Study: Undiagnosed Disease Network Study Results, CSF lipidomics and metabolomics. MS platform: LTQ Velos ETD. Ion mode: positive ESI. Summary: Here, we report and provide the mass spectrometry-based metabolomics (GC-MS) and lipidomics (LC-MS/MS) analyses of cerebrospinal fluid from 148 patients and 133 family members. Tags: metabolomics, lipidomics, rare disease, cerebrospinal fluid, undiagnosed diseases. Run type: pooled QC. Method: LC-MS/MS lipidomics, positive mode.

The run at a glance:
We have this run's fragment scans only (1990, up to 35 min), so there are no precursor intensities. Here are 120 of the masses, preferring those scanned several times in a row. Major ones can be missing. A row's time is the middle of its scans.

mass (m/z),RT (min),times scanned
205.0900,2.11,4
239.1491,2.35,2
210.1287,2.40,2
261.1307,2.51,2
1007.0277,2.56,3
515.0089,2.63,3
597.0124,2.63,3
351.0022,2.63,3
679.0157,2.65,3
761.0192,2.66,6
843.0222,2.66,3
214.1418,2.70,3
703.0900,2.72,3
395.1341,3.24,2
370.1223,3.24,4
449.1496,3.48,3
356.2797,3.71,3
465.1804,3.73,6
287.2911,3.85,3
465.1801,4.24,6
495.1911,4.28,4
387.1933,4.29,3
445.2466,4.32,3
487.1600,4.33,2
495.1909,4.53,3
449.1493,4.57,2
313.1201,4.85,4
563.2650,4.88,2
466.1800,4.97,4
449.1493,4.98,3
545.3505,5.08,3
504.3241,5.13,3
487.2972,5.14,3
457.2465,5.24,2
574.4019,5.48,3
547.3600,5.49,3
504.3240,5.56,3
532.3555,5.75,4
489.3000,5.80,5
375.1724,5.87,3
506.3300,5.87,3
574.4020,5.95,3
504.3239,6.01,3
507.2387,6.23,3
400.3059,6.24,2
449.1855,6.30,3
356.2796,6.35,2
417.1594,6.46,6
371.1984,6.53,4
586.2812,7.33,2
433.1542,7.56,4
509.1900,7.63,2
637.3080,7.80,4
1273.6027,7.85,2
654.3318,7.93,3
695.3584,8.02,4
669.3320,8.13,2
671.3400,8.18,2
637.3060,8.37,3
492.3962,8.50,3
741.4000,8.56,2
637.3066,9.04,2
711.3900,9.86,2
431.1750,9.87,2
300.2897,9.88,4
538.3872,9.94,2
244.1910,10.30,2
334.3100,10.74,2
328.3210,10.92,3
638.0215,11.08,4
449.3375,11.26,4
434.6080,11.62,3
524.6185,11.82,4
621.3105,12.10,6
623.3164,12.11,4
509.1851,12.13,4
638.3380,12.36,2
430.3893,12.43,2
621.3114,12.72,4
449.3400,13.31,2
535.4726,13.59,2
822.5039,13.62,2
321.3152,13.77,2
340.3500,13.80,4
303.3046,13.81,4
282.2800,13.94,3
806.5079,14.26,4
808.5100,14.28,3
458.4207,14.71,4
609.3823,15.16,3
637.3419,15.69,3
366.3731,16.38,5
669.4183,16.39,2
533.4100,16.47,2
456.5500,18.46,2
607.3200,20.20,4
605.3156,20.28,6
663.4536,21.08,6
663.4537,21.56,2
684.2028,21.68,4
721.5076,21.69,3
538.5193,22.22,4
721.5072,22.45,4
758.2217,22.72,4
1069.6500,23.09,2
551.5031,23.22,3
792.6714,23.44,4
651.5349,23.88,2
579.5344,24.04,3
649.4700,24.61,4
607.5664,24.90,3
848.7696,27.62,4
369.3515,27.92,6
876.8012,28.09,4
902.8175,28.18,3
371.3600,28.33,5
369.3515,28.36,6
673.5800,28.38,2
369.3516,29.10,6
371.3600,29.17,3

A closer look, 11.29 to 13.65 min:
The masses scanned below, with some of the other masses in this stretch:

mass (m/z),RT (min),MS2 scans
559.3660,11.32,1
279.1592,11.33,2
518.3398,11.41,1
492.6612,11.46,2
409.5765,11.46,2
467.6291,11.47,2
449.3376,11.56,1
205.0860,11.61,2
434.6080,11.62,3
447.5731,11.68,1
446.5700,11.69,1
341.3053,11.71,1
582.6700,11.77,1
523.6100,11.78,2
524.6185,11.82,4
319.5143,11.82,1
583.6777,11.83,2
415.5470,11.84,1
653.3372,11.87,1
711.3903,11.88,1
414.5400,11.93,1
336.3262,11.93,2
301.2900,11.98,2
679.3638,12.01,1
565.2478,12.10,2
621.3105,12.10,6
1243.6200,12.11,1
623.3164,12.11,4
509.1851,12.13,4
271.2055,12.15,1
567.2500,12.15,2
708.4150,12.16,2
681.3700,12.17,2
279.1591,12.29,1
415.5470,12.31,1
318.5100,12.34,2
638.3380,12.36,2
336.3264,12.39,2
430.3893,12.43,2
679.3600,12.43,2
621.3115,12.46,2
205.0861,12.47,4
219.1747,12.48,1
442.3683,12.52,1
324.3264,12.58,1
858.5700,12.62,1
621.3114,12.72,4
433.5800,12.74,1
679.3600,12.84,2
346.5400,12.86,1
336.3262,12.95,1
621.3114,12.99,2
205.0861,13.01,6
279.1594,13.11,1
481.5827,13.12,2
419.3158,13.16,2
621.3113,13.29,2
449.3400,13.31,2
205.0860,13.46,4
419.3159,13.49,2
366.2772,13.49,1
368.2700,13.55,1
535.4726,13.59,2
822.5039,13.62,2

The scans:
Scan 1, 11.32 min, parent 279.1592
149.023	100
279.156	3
C16H23O4+; most likely C16H22O4 as [M+H]+. No structure assigned. Class: Benzene and substituted derivatives.
Structure candidates for C16H22O4 [M+H]+, most likely first:
  Octyl hydrogen phthalate, CCCCCCCCOC(=O)c1ccccc1C(=O)O 28%
  Dibutyl phthalate, CCCCOC(=O)c1ccccc1C(=O)OCCCC 7%
  Diisobutyl phthalate, CC(C)COC(=O)c1ccccc1C(=O)OCC(C)C 6%
  not listed 59%

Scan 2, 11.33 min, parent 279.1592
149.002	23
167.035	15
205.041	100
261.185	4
Ion formula C16H23O4+; adduct and structure open. This scan alone may not settle the call. Some main peaks are unassigned, so the spectrum may be mixed.

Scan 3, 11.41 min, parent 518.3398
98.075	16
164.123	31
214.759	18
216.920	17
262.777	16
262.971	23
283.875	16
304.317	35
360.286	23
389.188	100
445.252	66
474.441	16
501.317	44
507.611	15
Tentative composition C30H49NO4P+. Another ion of the same compound would help confirm this.

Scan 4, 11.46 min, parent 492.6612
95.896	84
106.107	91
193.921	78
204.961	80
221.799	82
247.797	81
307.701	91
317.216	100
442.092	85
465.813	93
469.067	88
Likely inorganic or metal-containing ion.

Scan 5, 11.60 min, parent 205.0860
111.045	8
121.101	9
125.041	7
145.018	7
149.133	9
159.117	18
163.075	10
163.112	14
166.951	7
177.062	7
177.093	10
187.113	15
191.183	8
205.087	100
Precursor loses C2H2O to 163.075. Tentative composition C12H13O3+. This scan alone may not settle the call.

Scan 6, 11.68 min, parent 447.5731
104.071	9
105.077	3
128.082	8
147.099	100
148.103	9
Low-mass fragments fit 128.082 C5H10N3O+, 104.071 C4H10NO2+.

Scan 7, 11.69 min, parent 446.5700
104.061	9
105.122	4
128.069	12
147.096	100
Likely siloxane background ion. This scan alone may not settle the call.

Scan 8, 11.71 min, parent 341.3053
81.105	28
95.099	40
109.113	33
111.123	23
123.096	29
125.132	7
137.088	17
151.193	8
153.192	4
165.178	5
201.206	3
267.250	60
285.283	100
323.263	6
Tentative composition C21H41O3+.

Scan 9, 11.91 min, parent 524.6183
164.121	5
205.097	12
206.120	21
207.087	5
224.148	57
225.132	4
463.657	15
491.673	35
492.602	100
Likely inorganic or metal-containing ion. This scan alone may not settle the call.

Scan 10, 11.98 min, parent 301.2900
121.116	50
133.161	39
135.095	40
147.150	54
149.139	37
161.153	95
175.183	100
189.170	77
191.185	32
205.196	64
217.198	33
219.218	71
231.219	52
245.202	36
Ion formula C22H37+; adduct and structure open. This scan alone may not settle the call.

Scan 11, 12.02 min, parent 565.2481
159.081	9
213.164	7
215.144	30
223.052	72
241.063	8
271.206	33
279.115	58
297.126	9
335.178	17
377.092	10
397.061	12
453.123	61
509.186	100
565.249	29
Precursor loses C4H8 to 509.186. Tentative composition C29H43O7P2+.

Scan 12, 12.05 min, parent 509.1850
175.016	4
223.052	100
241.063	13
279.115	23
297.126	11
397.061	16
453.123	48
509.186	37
Likely metal adduct ion.

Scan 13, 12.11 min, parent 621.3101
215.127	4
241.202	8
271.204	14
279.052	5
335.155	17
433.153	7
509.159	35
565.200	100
Ion formula C33H51O7P2+; adduct and structure open. This scan alone may not settle the call. Some main peaks are unassigned, so the spectrum may be mixed.

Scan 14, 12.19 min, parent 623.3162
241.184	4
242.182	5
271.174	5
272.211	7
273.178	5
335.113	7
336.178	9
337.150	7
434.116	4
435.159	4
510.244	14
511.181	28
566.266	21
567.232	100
Tentative composition C33H51O7P2+. The selected precursor is its M+2 isotope peak.

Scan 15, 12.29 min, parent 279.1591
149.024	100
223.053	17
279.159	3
Tentatively Dibutyl phthalate, CCCCOC(=O)c1ccccc1C(=O)OCCCC or a related isomer (C16H22O4, [M+H]+). Class: Benzene and substituted derivatives.

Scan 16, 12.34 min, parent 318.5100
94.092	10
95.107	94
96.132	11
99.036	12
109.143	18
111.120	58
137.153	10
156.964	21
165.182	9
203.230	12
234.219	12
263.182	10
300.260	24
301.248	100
Not annotated.

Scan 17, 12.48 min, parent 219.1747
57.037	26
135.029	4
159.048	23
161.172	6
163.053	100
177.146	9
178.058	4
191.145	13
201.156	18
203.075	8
Tentative composition C15H23O+. This scan alone may not settle the call. Some main peaks are unassigned, so the spectrum may be mixed.

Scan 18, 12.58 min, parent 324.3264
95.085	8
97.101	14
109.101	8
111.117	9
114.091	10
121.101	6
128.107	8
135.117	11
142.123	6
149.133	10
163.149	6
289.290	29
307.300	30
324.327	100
Precursor loses NH3 to 307.300, H2O + NH3 to 289.290. C21H42NO+; most likely C21H41NO as [M+H]+. No structure assigned. Class: Fatty Acyls.

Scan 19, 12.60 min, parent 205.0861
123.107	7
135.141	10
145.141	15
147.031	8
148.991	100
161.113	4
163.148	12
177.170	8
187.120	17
Tentative composition C12H13O3+. This scan alone may not settle the call. Some main peaks are unassigned, so the spectrum may be mixed.

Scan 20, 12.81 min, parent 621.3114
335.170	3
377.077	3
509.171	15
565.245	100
Ion formula C33H51O7P2+; adduct and structure open. This scan alone may not settle the call.

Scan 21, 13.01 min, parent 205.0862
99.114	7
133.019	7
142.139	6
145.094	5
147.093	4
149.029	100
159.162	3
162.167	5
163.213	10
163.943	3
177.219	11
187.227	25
Ion formula C12H13O3+; adduct and structure open. This scan alone may not settle the call. Some main peaks are unassigned, so the spectrum may be mixed.

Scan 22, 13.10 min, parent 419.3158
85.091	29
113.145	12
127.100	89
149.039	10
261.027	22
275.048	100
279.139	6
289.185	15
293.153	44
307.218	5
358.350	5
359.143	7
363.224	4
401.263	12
Ion formula C26H43O4+; adduct and structure open. This scan alone may not settle the call. Some main peaks are unassigned, so the spectrum may be mixed.

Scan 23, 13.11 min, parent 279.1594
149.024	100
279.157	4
Tentatively Dibutyl phthalate, CCCCOC(=O)c1ccccc1C(=O)OCCCC or a related isomer (C16H22O4, [M+H]+). Class: Benzene and substituted derivatives.

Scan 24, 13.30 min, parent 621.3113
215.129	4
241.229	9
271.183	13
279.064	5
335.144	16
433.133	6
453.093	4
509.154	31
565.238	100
Ion formula C33H51O7P2+; adduct and structure open. This scan alone may not settle the call. Some main peaks are unassigned, so the spectrum may be mixed.

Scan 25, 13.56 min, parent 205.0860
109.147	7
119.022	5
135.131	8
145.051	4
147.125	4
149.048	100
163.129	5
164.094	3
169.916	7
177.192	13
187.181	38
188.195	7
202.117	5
Likely siloxane background ion. This scan alone may not settle the call.

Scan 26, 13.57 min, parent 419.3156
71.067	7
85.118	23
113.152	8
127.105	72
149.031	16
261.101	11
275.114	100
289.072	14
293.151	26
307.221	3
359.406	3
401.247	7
Ion formula C26H43O4+; adduct and structure open. This scan alone may not settle the call. Some main peaks are unassigned, so the spectrum may be mixed.

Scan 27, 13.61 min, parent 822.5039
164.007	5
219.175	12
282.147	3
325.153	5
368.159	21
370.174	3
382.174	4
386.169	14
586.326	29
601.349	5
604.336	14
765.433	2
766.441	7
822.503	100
Precursor loses C4H8 to 766.441. C48H69N3NaO7+; most likely C48H69N3O7 as [M+Na]+. No structure assigned.
Structure candidates for C48H69N3O7 [M+Na]+, most likely first:
  CC(C)(C)c1cc(Cn2c(=O)n(Cc3cc(C(C)(C)C)c(O)c(C(C)(C)C)c3)c(=O)n(Cc3cc(C(C)(C)C)c(O)c(C(C)(C)CO)c3)c2=O)cc(C(C)(C)C)c1O (in silico) 7%
  CC(C)(C)c1cc(Cn2c(=O)n(Cc3cc(C(C)(C)C)c(O)c(C(C)(C)C)c3)c(=O)n(C(O)c3cc(C(C)(C)C)c(O)c(C(C)(C)C)c3)c2=O)cc(C(C)(C)C)c1O (in silico) 4%
  CC(C)(C)c1cc(Cn2c(=O)n(Cc3cc(C(C)(C)C)c(O)c(C(C)(C)C)c3)c(=O)n(Cc3cc(C(C)(C)C)c(O)c(C(C)(C)C)c3O)c2=O)cc(C(C)(C)C)c1O (in silico) 4%
  not listed 85%

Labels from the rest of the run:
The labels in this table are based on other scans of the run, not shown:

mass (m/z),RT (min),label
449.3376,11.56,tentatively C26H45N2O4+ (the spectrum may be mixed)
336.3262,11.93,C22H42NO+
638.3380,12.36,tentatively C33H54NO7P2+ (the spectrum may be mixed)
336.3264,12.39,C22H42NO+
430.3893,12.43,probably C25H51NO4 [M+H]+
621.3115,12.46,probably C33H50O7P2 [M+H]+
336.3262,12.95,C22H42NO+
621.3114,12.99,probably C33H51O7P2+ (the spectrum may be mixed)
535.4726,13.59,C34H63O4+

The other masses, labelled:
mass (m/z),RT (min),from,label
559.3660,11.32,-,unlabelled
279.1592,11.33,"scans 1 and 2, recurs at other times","probably C16H22O4 [M+H]+ (perhaps background, or a peak's tail)"
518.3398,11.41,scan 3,tentatively C30H49NO4P+
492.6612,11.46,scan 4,probably an inorganic or metal-containing ion
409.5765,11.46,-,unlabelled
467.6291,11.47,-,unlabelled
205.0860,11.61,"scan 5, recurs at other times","tentatively C12H13O3+ (perhaps background, or a peak's tail)"
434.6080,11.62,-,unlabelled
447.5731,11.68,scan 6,unlabelled
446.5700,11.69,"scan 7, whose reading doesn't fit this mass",unlabelled
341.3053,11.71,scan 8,tentatively C21H41O3+
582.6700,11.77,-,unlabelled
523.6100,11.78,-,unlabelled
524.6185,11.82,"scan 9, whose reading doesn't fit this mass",unlabelled
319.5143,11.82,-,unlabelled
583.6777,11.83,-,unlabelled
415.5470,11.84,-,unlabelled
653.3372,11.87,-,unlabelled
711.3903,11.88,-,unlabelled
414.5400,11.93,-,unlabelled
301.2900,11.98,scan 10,probably C22H37+
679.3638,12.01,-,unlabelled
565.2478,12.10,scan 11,tentatively C29H43O7P2+
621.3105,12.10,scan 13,probably C33H51O7P2+ (the spectrum may be mixed)
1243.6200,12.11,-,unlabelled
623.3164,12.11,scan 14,perhaps an isotope peak of C33H51O7P2+
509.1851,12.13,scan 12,probably a metal adduct ion
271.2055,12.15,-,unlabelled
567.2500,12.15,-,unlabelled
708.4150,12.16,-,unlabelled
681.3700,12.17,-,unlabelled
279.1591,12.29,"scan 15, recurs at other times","tentatively Dibutyl phthalate or an isomer, C16H22O4 [M+H]+, usually a lab contaminant (perhaps background, or a peak's tail)"
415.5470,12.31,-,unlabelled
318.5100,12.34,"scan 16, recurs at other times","unlabelled (perhaps background, or a peak's tail)"
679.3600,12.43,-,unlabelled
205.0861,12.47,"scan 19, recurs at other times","tentatively C12H13O3+ (the spectrum may be mixed) (perhaps background, or a peak's tail)"
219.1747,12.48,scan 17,tentatively C15H23O+ (the spectrum may be mixed)
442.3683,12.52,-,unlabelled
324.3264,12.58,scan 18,probably C21H41NO [M+H]+
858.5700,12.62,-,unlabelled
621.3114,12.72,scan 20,probably C33H51O7P2+
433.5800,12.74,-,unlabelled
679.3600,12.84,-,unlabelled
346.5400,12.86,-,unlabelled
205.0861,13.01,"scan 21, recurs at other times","probably C12H13O3+ (the spectrum may be mixed) (perhaps background, or a peak's tail)"
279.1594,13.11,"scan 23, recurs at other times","tentatively Dibutyl phthalate or an isomer, C16H22O4 [M+H]+, usually a lab contaminant (perhaps background, or a peak's tail)"
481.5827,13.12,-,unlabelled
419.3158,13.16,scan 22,probably C26H43O4+ (the spectrum may be mixed)
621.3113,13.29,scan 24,probably C33H51O7P2+ (the spectrum may be mixed)
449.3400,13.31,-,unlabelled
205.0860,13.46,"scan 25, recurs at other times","probably a siloxane background ion (perhaps background, or a peak's tail)"
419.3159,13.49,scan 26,probably C26H43O4+ (the spectrum may be mixed)
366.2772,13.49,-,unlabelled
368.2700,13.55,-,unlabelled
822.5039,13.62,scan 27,probably C48H69N3O7 [M+Na]+